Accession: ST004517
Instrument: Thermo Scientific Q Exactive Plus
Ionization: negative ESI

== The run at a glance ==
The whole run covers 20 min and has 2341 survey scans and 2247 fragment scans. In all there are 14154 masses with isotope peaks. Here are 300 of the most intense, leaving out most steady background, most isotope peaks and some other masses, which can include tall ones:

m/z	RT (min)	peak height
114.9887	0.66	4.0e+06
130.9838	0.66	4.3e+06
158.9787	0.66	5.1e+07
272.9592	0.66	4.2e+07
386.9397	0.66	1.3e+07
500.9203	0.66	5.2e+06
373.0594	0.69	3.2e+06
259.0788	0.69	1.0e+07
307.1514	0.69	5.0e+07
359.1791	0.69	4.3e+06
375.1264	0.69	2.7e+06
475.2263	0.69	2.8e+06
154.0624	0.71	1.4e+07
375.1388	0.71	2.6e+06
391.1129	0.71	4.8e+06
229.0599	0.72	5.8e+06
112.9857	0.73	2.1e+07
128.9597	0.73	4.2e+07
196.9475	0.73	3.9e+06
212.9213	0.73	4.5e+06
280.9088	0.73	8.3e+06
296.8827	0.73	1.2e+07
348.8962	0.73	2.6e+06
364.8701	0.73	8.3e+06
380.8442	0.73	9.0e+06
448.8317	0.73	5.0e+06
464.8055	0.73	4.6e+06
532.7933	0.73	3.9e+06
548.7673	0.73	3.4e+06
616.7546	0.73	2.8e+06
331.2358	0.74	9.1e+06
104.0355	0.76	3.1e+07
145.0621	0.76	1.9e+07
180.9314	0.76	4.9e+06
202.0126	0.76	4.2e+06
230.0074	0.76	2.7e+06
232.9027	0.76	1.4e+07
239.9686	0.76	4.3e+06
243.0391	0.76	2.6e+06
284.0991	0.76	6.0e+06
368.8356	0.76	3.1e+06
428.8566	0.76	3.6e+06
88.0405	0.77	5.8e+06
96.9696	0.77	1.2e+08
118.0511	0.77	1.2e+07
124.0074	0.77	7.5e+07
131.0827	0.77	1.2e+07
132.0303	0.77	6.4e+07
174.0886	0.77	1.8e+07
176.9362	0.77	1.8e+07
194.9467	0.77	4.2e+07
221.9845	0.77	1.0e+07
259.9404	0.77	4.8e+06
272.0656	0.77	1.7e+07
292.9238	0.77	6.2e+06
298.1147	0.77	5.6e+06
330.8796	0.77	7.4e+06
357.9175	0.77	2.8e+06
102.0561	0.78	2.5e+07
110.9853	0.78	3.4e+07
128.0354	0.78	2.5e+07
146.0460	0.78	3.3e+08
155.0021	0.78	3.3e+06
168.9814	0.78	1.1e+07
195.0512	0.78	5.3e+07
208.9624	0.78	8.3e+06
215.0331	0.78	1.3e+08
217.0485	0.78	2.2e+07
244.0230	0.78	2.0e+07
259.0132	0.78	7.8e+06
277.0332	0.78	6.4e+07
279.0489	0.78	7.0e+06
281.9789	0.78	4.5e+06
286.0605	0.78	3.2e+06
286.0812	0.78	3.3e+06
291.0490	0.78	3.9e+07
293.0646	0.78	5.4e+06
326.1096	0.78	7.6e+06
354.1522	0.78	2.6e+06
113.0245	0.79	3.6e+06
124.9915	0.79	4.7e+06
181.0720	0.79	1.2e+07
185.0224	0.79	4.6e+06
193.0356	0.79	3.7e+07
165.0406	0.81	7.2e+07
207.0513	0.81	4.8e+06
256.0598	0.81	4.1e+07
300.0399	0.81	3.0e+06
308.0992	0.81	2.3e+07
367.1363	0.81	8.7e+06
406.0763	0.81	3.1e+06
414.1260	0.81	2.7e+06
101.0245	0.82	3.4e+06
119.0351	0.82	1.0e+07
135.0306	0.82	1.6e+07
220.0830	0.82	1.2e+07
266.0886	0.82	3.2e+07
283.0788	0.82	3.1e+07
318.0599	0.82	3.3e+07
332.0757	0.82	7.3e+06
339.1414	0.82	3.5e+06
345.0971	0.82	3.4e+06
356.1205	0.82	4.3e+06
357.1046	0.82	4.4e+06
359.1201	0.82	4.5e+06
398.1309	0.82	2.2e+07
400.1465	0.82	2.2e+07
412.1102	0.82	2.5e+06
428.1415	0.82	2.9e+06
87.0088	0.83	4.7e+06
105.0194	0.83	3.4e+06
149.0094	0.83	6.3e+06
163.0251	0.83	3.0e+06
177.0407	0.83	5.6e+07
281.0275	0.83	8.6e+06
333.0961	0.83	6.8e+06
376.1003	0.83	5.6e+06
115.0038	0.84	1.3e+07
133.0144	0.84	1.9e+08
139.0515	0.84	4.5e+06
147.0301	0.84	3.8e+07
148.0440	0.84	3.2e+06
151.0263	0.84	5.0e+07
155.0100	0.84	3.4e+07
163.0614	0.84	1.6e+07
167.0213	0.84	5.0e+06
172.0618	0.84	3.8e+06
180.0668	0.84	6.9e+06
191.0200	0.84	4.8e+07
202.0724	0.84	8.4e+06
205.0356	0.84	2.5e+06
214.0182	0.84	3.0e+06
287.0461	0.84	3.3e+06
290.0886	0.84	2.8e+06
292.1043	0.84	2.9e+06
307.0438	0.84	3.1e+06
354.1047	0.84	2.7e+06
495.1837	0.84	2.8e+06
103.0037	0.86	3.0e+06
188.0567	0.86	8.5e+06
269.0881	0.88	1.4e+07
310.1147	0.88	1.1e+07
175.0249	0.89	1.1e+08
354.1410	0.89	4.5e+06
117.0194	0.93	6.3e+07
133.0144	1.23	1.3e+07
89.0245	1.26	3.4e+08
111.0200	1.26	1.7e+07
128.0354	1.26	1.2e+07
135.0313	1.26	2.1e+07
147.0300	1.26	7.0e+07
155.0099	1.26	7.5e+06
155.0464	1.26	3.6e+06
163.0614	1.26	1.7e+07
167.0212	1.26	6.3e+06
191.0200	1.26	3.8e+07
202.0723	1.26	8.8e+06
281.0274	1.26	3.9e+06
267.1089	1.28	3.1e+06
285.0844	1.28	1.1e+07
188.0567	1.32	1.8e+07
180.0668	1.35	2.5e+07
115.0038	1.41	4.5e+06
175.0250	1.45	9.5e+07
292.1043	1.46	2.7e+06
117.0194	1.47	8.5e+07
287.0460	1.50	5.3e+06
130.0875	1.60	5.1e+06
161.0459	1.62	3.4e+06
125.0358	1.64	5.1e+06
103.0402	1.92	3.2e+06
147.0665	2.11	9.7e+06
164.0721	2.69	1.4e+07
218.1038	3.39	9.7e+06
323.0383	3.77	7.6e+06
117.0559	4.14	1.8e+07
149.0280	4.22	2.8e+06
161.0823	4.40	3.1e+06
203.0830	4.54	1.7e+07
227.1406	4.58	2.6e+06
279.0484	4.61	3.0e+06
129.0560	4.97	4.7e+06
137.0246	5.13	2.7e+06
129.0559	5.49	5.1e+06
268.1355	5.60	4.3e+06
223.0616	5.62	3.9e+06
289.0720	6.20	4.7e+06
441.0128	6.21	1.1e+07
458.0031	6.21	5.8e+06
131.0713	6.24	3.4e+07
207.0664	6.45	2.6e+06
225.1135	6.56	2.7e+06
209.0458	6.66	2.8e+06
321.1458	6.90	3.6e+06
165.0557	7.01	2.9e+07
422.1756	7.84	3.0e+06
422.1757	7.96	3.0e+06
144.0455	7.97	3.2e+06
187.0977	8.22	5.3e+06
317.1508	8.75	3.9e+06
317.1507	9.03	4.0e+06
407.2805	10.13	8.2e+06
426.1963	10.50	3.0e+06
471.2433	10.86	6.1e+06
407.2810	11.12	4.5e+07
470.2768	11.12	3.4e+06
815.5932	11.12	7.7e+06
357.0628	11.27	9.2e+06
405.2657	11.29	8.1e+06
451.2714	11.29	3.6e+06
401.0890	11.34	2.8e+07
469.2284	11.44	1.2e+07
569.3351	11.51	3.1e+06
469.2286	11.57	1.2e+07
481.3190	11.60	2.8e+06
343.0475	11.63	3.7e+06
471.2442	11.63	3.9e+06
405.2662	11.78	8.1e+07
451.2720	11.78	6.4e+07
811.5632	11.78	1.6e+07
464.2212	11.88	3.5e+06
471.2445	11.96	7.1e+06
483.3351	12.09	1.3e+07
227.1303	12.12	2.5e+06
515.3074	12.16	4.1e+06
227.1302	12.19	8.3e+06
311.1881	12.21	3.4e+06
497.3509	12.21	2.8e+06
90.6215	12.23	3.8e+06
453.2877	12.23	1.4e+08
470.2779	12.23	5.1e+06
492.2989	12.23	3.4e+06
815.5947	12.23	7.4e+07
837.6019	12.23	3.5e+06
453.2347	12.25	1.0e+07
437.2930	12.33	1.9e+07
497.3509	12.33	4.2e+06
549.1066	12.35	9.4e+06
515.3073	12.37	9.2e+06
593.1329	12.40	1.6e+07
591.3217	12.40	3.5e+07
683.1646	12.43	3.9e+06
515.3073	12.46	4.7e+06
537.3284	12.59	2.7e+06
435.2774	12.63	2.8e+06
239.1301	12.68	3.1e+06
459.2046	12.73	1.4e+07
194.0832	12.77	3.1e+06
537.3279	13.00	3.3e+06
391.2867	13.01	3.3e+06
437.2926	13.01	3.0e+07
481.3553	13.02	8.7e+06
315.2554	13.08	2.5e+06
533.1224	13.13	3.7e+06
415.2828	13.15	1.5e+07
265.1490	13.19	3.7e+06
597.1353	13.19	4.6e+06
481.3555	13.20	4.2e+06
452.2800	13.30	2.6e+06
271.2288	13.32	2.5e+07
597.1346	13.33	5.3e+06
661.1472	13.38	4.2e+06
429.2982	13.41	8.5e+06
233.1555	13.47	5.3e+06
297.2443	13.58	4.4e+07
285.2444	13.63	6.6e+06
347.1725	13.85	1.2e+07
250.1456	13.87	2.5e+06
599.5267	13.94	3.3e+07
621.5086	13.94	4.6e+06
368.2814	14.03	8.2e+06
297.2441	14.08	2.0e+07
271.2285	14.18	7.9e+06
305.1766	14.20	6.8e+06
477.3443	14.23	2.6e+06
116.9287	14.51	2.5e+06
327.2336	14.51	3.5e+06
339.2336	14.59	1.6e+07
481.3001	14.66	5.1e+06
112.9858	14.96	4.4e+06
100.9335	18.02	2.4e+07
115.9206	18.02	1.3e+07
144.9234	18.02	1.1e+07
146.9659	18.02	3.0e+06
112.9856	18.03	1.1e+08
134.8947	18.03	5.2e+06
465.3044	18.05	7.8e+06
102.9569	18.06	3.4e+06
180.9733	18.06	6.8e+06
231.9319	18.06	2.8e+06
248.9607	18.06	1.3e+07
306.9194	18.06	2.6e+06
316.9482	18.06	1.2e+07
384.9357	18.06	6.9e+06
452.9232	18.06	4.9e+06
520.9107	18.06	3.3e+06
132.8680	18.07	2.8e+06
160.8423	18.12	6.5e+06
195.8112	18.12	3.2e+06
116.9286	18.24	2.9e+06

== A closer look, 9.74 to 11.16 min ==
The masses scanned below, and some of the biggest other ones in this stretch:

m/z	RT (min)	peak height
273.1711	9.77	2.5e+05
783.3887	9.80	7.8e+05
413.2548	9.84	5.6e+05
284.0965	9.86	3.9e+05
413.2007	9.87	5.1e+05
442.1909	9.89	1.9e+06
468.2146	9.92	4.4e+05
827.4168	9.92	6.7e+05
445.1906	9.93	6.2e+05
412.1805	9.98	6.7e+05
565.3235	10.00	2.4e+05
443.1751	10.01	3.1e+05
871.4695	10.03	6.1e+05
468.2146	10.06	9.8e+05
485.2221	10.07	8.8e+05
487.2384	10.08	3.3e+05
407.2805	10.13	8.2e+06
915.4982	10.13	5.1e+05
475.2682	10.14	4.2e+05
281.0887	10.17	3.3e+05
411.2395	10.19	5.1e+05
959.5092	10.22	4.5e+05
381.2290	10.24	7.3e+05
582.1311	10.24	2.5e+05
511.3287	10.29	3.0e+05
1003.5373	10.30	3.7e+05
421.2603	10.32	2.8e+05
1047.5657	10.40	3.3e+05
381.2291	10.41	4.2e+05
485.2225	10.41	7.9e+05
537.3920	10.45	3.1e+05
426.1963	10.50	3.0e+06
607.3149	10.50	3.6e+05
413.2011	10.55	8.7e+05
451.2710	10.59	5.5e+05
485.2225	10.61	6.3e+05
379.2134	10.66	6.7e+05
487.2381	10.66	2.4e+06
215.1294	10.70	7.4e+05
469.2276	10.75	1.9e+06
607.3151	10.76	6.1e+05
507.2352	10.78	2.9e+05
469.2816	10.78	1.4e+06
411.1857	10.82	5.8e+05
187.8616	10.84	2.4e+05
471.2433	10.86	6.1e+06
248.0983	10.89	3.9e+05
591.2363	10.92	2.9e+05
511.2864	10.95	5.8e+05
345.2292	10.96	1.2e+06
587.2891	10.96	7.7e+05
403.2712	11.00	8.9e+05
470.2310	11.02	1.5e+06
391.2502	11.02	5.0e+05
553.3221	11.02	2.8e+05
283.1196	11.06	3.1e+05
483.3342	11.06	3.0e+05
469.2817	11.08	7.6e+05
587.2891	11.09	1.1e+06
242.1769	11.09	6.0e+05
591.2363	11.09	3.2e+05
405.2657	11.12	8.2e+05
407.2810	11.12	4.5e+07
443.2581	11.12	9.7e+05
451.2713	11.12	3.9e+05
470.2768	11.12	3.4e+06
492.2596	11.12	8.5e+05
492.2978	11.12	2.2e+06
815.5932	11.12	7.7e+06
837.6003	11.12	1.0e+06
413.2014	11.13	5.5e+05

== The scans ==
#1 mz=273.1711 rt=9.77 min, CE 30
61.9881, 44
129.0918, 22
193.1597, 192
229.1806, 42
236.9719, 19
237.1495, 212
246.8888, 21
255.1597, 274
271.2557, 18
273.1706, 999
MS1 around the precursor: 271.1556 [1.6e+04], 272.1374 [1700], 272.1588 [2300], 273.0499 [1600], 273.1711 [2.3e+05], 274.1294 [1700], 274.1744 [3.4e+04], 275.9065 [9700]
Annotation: Ion formula C14H25O5-; adduct and structure open. Class: Fatty Acyls.
Annotated peaks:
129.0918 C7H13O2-
193.1597 C13H21O- (loss of CH4O4)
229.1806 C13H25O3- (loss of CO2)
237.1495 C14H21O3- (loss of 2 H2O)
255.1597 C14H23O4- (loss of H2O)
273.1706 C14H25O5- precursor

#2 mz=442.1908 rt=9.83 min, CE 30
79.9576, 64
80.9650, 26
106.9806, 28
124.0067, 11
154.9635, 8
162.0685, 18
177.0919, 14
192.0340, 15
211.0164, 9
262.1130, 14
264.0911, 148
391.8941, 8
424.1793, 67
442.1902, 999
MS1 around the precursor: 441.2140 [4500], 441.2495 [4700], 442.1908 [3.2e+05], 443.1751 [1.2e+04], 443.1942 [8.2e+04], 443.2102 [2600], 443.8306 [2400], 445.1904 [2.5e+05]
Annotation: C21H32NO7S-; most likely C21H33NO7S as [M-H]-. No structure assigned.
Annotated peaks:
80.9650 HO3S-
106.9806 C2H3O3S-
124.0067 C2H6NO3S-
162.0685 C10H10O2-•
177.0919 C11H13O2-
192.0340 C6H10NO4S-
264.0911 C10H18NO5S-
424.1793 C21H30NO6S- (loss of H2O)
442.1902 C21H32NO7S- precursor

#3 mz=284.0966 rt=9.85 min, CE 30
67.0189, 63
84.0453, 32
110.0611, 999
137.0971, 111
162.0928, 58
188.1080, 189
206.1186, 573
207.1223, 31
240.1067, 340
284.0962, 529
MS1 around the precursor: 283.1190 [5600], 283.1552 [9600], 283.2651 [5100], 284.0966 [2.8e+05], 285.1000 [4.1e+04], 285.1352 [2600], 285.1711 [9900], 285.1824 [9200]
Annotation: C13H18NO4S-; most likely C13H19NO4S as [M-H]-. No structure assigned. Class: Carboxylic acids and derivatives.
Annotated peaks:
67.0189 C4H3O-
110.0611 C6H8NO-
137.0971 C9H13O-
162.0928 C10H12NO-
188.1080 C12H14NO- (loss of CH4O3S)
206.1186 C12H16NO2- (loss of CH2O2S)
240.1067 C12H18NO2S- (loss of CO2)
284.0962 C13H18NO4S- precursor

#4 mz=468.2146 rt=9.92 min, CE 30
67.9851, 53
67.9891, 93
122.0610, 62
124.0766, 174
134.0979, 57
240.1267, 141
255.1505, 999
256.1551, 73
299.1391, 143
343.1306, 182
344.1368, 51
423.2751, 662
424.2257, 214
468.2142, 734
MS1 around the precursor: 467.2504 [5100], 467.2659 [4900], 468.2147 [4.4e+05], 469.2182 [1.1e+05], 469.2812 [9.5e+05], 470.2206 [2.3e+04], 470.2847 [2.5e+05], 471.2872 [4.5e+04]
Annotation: C25H30N3O6-; most likely C25H31N3O6 as [M-H]-. No structure assigned.
Annotated peaks:
122.0610 C7H8NO-
124.0766 C7H10NO-
134.0979 C9H12N-
240.1267 C15H16N2O-•
255.1505 C16H19N2O-
299.1391 C17H19N2O3-
343.1306 C18H19N2O5-
424.2257 C24H30N3O4- (loss of CO2)
468.2142 C25H30N3O6- precursor

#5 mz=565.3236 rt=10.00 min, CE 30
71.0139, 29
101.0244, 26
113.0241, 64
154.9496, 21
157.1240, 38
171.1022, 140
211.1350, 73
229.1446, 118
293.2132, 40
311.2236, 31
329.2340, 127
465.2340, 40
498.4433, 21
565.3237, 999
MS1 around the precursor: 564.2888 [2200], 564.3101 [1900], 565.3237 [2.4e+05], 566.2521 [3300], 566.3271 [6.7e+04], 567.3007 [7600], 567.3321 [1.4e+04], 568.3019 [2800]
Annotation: C27H49O12-; most likely C27H50O12 as [M-H]-. No structure assigned.
Annotated peaks:
71.0139 C3H3O2-
101.0244 C4H5O3-
113.0241 C5H5O3-
157.1240 C9H17O2-
171.1022 C9H15O3-
211.1350 C12H19O3-
229.1446 C12H21O4-
293.2132 C18H29O3-
311.2236 C18H31O4-
329.2340 C18H33O5-
465.2340 C21H37O11-
565.3237 C27H49O12- precursor

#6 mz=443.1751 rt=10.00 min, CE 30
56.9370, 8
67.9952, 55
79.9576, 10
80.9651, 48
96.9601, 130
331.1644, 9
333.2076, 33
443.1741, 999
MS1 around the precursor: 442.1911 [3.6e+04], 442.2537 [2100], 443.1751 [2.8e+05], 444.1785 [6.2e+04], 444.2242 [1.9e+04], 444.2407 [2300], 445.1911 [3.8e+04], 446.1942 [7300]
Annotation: Ion formula C21H31O8S-; adduct and structure open. Class: Steroids and steroid derivatives.
Annotated peaks:
80.9651 HO3S-
96.9601 HO4S-
333.2076 C20H29O4-
443.1741 C21H31O8S- precursor

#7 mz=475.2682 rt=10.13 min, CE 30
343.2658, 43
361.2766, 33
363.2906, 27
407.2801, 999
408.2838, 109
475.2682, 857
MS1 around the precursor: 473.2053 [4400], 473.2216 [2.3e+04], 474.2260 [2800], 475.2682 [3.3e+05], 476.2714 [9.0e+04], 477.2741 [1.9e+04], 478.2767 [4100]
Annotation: Ion formula C25H40NaO7-; adduct and structure open. This ion alone may not settle the call.
Annotated peaks:
407.2801 C24H39O5- (loss of CHNaO2)
475.2682 C25H40NaO7- precursor

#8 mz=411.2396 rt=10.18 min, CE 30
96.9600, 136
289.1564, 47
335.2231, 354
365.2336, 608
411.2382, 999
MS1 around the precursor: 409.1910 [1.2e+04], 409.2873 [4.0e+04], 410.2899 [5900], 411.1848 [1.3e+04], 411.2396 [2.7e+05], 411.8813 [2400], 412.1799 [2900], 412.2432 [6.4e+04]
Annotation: Ion formula C22H35O7-; adduct and structure open. Class: Steroids and steroid derivatives.
Annotated peaks:
335.2231 C20H31O4- (loss of C2H4O3)
365.2336 C21H33O5- (loss of CH2O2)
411.2382 C22H35O7- precursor

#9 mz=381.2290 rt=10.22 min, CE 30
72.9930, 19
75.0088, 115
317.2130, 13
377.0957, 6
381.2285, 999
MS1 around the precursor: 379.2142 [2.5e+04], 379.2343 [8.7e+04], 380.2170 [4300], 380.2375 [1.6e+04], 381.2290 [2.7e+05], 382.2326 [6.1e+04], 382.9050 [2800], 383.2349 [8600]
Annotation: Ion formula C21H33O6-; adduct and structure open.
Ranked candidates for C21H34O6 [M-H]-:
0.18 CC12CCC(O)CC1CCC1C2C(O)CC2(C)C1CCC2(O)C(O)C(=O)O
0.82 something else
Annotated peaks:
72.9930 C2HO3-
75.0088 C2H3O3-
317.2130 C20H29O3- (loss of CH2O2 + H2O)
381.2285 C21H33O6- precursor

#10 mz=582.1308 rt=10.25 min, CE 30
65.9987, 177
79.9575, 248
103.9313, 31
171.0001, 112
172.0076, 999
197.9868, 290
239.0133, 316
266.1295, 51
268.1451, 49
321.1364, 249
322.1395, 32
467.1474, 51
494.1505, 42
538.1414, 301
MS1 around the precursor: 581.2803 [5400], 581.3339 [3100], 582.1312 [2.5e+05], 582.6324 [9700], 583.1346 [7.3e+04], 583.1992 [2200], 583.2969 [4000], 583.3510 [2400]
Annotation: Candidate ion formulas, none certain: C32H22F2N3O4S- 0.47. Neutral losses: CO2 to 538.1414.

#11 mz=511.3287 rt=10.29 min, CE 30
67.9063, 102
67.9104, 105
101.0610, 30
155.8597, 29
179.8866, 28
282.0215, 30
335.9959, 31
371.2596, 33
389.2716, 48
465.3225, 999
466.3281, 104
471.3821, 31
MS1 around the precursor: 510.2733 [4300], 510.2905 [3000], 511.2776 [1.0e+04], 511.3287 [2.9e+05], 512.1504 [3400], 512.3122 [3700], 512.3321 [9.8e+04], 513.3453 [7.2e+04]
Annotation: Ion formula C28H47O8-; adduct and structure open. Class: Steroids and steroid derivatives.
Annotated peaks:
465.3225 C27H45O6- (loss of CH2O2)

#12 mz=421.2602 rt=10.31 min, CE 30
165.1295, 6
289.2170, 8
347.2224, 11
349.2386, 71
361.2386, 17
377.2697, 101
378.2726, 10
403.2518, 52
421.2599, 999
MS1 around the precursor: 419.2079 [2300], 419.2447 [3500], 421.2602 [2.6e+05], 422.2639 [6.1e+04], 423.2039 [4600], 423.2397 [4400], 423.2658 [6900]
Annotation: Ion formula C24H37O6-; adduct and structure open.
Annotated peaks:
289.2170 C19H29O2-
347.2224 C21H31O4- (loss of C3H6O2)
349.2386 C21H33O4- (loss of C3H4O2)
361.2386 C22H33O4- (loss of C2H4O2)
377.2697 C23H37O4- (loss of CO2)
421.2599 C24H37O6- precursor

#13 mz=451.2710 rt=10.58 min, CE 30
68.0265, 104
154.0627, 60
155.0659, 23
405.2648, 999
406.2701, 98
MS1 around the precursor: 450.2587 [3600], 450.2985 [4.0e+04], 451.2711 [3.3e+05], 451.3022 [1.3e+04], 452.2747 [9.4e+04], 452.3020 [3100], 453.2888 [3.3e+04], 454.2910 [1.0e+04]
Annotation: Ion formula C25H39O7-; adduct and structure open. Class: Steroids and steroid derivatives.
Annotated peaks:
405.2648 C24H37O5- (loss of CH2O2)

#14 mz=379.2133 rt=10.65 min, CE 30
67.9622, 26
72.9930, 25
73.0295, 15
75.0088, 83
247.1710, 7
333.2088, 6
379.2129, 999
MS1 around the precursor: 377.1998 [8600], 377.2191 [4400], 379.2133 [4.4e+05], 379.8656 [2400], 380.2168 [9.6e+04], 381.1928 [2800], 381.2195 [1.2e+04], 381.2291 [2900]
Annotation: Ion formula C21H31O6-; adduct and structure open. Class: Steroids and steroid derivatives.
Annotated peaks:
72.9930 C2HO3-
73.0295 C3H5O2-
75.0088 C2H3O3-
247.1710 C16H23O2-
379.2129 C21H31O6- precursor

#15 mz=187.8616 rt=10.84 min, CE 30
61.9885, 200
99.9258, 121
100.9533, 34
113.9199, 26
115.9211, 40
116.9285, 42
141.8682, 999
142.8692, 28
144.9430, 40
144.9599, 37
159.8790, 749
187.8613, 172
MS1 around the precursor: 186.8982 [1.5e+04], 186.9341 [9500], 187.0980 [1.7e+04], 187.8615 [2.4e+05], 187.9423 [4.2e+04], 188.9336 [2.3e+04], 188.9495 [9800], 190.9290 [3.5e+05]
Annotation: Likely inorganic or metal-containing ion.

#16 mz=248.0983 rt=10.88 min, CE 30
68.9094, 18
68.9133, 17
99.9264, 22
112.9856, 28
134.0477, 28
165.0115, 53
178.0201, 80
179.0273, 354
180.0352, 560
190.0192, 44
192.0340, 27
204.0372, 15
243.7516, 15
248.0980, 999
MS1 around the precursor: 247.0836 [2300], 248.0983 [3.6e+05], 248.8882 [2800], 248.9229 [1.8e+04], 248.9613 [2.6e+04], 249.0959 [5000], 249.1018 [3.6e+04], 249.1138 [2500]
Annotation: C11H14N5S-; most likely C11H15N5S as [M-H]-. No structure assigned. Class: Imidazopyrimidines.
Ranked candidates for C11H15N5S [M-H]-:
0.43 N-(3-methylbut-2-enyl)-2-methylsulfanyl-7H-purin-6-amine, CSc1nc(NCC=C(C)C)c2[nH]cnc2n1
0.09 N-(3-methylbut-2-enyl)-8-methylsulfanyl-7H-purin-6-amine, CSc1nc2ncnc(NCC=C(C)C)c2[nH]1
0.48 something else
Annotated peaks:
134.0477 C5H4N5-
178.0201 C6H4N5S- (loss of C5H10)
179.0273 C6H5N5S-•
180.0352 C6H6N5S- (loss of C5H8)
190.0192 C7H4N5S- (loss of C4H10)
192.0340 C7H6N5S- (loss of C4H8)
248.0980 C11H14N5S- precursor

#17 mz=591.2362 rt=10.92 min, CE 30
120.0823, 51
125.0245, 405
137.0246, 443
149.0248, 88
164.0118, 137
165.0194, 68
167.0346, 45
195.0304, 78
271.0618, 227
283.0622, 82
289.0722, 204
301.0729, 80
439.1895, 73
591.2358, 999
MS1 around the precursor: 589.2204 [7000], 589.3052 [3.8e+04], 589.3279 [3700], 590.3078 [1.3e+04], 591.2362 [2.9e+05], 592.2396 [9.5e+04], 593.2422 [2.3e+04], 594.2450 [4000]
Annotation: Not annotated.

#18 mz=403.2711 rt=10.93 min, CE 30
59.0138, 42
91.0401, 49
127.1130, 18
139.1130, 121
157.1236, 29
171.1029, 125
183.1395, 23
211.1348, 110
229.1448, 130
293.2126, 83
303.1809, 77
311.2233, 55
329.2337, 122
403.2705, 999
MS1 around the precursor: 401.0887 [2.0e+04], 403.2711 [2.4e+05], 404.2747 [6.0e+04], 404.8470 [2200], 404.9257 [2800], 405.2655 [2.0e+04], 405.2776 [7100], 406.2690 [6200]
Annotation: Ion formula C21H39O7-; adduct and structure open. Class: Fatty Acyls.
Annotated peaks:
59.0138 C2H3O2-
91.0401 C3H7O3-
127.1130 C8H15O-
139.1130 C9H15O-
157.1236 C9H17O2-
171.1029 C9H15O3-
183.1395 C11H19O2-
211.1348 C12H19O3-
229.1448 C12H21O4-
293.2126 C18H29O3-
303.1809 C15H27O6-
311.2233 C18H31O4- (loss of C3H8O3)
329.2337 C18H33O5- (loss of C3H6O2)
403.2705 C21H39O7- precursor

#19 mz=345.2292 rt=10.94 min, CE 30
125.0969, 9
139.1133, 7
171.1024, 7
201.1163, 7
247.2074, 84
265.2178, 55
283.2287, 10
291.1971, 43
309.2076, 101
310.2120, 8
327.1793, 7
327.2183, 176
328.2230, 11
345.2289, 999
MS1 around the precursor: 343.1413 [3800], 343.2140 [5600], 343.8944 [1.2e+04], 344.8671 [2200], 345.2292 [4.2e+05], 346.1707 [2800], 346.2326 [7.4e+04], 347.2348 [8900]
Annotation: C18H33O6-; most likely C18H34O6 as [M-H]-. No structure assigned. Class: Fatty Acyls.
Annotated peaks:
125.0969 C8H13O-
139.1133 C9H15O-
171.1024 C9H15O3-
247.2074 C17H27O-
265.2178 C17H29O2- (loss of CH4O4)
283.2287 C17H31O3- (loss of CH2O3)
291.1971 C18H27O3- (loss of 3 H2O)
309.2076 C18H29O4- (loss of 2 H2O)
327.2183 C18H31O5- (loss of H2O)
345.2289 C18H33O6- precursor

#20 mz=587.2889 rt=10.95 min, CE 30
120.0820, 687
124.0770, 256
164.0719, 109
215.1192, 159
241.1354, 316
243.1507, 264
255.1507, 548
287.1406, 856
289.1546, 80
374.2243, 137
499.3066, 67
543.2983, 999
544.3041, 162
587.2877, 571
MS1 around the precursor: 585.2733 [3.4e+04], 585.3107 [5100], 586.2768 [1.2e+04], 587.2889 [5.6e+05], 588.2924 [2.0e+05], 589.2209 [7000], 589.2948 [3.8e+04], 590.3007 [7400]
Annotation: C33H39N4O6-; most likely C33H40N4O6 as [M-H]-. No structure assigned. Class: Tetrapyrroles and derivatives.
Ranked candidates for C33H40N4O6 [M-H]-:
0.26 CCC1=C(C)C(C=c2[nH]c(=Cc3[nH]c(CC4NC(=O)C(C)=C4CC)c(C)c3CCC(=O)O)c(CCC(=O)O)c2C)=NC1=O
0.07 C=CC1=C(C)C(=O)NC1Cc1[nH]c(Cc2[nH]c3c(c2C)C(=O)CC3=C2NC(C(=O)O)C(C)C2CCC(=O)O)c(CC)c1C
0.04 CCC1=C(C)C(=O)NC1=Cc1[nH]c(Cc2[nH]c(C=C3NC(=O)C(C)=C3CC)c(CCC(=O)O)c2C)c(C)c1CCC(=O)O
0.63 something else
Annotated peaks:
120.0820 C8H10N-
124.0770 C7H10NO-
164.0719 C9H10NO2-
215.1192 C13H15N2O-
241.1354 C15H17N2O-
243.1507 C15H19N2O-
255.1507 C16H19N2O-
287.1406 C16H19N2O3-
374.2243 C24H28N3O-
499.3066 C31H39N4O2- (loss of C2O4)
543.2983 C32H39N4O4- (loss of CO2)
587.2877 C33H39N4O6- precursor

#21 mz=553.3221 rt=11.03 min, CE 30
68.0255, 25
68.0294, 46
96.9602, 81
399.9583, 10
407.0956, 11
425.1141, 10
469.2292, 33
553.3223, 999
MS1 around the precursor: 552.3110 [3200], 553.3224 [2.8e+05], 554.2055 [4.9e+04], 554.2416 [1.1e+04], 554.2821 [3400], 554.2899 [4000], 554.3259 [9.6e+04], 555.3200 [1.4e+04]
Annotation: Best ion formula, uncertain: C30H49O7S-. A better scan would help confirm this.

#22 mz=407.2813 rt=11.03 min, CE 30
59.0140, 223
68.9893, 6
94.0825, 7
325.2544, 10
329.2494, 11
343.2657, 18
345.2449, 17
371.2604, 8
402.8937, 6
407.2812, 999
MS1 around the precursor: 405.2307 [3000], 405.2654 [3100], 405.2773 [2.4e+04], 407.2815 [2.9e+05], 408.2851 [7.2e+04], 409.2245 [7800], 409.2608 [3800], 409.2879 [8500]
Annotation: Ion formula C24H39O5-; adduct and structure open. Class: Steroids and steroid derivatives.
Annotated peaks:
59.0140 C2H3O2-
325.2544 C23H33O-
329.2494 C22H33O2- (loss of C2H6O3)
407.2812 C24H39O5- precursor

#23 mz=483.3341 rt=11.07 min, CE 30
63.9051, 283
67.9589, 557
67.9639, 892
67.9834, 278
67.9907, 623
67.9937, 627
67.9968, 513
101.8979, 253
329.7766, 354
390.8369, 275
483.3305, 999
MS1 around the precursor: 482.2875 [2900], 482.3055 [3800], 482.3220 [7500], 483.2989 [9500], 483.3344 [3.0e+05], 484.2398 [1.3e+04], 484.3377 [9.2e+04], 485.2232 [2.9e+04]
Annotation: Best ion formula, uncertain: C27H47O7-. A better scan would help confirm this. Some main peaks are unassigned, so the spectrum may be mixed.

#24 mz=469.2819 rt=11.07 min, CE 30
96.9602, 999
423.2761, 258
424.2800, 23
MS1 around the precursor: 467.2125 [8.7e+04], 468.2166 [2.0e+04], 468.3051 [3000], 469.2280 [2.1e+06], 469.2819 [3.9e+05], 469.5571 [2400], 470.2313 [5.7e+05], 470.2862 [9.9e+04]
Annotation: Best ion formula, uncertain: C25H41O8-. The spectrum may be mixed.

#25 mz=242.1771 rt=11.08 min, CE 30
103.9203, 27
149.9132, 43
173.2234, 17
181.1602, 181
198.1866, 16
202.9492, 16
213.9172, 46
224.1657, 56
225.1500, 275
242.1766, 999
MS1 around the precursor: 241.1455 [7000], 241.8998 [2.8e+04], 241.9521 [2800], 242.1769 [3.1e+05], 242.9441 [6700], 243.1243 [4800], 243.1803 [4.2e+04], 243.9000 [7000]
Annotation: C13H24NO3-; most likely C13H25NO3 as [M-H]-. No structure assigned. Class: Fatty Acyls.
Ranked candidates for C13H25NO3 [M-H]-:
0.17 13-amino-13-oxotridecanoic acid, NC(=O)CCCCCCCCCCCC(=O)O (in silico)
0.83 something else
Annotated peaks:
181.1602 C12H21O- (loss of CH3NO2)
198.1866 C12H24NO- (loss of CO2)
224.1657 C13H22NO2- (loss of H2O)
225.1500 C13H21O3- (loss of NH3)
242.1766 C13H24NO3- precursor

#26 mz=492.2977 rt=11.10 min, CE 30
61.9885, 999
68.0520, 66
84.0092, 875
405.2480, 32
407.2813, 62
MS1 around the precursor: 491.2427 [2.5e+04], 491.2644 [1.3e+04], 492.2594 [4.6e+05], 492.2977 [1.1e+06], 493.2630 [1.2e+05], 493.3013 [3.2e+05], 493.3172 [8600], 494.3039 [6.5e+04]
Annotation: Formula only (level 4): ion C27H42NO7-; adduct uncertain.
Annotated peaks:
84.0092 C3H2NO2-
407.2813 C24H39O5- (loss of C3H3NO2)

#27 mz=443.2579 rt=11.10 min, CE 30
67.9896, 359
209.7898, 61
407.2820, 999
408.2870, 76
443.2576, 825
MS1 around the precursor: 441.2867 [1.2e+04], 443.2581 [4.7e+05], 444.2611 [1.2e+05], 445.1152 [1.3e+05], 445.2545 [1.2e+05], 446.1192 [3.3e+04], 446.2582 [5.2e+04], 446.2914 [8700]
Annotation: Comes out with scan 22, and together they fit one molecule, C24H40O5, as [M-H]- there and [M+Cl]- here. That would make the ion C24H40ClO5-.

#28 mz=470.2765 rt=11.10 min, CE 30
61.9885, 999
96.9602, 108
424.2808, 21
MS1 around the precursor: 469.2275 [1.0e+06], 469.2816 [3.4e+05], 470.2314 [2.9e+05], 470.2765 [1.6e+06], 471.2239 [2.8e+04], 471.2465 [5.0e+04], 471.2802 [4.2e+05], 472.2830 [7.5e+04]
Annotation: Appears at about the same time as scan 22, and the two masses fit one molecule, C24H40O5, as [M-H]- there and [M+NO3]- here. So this ion is probably C24H40NO8-.

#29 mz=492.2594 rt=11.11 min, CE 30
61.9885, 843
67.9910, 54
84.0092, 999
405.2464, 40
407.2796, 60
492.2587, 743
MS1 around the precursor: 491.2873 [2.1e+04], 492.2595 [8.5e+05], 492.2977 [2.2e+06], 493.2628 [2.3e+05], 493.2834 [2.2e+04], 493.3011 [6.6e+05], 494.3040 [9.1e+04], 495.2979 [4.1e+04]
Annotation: Best ion formula, uncertain: C24H39NNaO8-. This ion alone may not settle the call. The spectrum may be mixed.
Annotated peaks:
84.0092 C3H2NO2-
492.2587 C24H39NNaO8- precursor

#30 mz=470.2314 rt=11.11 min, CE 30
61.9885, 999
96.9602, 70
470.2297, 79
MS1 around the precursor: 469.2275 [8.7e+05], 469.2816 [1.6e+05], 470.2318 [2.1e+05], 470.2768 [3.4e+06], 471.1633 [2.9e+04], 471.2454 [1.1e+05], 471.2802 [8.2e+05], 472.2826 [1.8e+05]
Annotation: Best ion formula, uncertain: C24H37O7S-. The selected precursor is its M+1 isotope peak. The spectrum may be mixed.

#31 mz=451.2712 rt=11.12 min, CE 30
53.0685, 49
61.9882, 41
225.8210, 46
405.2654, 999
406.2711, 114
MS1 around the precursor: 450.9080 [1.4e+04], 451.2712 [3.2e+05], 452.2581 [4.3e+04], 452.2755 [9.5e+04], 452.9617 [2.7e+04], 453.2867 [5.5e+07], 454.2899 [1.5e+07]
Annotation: Ion formula C25H39O7-; adduct and structure open.
Annotated peaks:
405.2654 C24H37O5- (loss of CH2O2)

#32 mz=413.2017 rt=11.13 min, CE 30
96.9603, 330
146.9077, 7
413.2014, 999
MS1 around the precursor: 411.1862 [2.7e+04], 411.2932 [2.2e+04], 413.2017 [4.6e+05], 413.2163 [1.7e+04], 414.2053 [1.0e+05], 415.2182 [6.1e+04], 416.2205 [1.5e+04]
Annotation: Candidate ion formulas, none certain: C21H33O6S- 0.21.

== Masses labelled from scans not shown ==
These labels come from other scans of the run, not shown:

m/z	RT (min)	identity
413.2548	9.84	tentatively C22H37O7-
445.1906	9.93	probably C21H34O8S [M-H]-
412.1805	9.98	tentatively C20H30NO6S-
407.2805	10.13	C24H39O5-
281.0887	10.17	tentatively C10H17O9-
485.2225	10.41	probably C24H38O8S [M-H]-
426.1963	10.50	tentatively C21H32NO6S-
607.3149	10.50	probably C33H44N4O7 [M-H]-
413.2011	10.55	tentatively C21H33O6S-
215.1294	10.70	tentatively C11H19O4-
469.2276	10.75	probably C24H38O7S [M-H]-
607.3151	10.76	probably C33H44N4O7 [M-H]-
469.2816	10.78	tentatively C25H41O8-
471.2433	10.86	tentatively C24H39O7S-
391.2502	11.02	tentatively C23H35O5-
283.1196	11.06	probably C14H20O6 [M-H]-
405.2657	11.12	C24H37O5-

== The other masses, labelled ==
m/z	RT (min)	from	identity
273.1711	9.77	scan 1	C14H25O5-
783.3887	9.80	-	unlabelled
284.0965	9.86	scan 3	probably C13H19NO4S [M-H]-
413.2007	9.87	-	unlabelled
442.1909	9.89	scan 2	probably C21H33NO7S [M-H]-
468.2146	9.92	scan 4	probably C25H31N3O6 [M-H]-
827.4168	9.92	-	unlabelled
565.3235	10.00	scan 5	probably C27H50O12 [M-H]-
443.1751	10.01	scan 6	C21H31O8S-
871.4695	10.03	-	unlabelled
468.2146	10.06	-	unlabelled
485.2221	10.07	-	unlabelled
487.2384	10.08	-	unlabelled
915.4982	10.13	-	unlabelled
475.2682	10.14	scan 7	probably C25H40NaO7-
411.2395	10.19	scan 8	C22H35O7-
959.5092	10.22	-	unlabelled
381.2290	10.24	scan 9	C21H33O6-
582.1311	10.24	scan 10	unlabelled
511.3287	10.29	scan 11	C28H47O8-
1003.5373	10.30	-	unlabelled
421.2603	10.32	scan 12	C24H37O6-
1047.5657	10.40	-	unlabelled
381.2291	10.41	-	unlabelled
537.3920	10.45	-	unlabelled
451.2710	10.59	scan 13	C25H39O7-
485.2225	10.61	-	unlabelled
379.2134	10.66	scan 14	C21H31O6-
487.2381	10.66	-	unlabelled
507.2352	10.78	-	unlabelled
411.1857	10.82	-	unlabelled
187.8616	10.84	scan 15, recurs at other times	probably an inorganic or metal-containing ion (perhaps background, or a peak's tail)
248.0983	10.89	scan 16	probably C11H15N5S [M-H]-
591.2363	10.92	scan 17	unlabelled
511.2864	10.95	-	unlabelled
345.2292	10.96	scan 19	probably C18H34O6 [M-H]-
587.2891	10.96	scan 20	probably C33H40N4O6 [M-H]-
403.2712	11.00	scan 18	C21H39O7-
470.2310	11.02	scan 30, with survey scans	probably an isotope peak of 469.2278
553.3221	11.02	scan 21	tentatively C30H49O7S-
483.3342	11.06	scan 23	tentatively C27H47O7- (the spectrum may be mixed)
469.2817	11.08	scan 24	tentatively C25H41O8- (the spectrum may be mixed)
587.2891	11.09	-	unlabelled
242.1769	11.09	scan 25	probably C13H25NO3 [M-H]-
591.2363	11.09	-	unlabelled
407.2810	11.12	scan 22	C24H39O5-, which with 443.2581 and 470.2768 fits [M-H]- of C24H40O5
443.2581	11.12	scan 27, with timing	probably [M+Cl]- of the molecule that gives 407.2810 (C24H40O5)
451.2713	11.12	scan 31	C25H39O7-
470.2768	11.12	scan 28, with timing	probably [M+NO3]- of the molecule that gives 407.2810 (C24H40O5)
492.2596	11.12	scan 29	tentatively C24H39NNaO8- (the spectrum may be mixed)
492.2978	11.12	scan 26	C27H42NO7-
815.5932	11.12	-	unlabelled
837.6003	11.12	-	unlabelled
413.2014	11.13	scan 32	unlabelled

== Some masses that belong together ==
- At 11.12 min, 3 masses probably come from one molecule, C24H40O5: 407.2810 [M-H]-, 443.2581 [M+Cl]- and 470.2768 [M+NO3]-.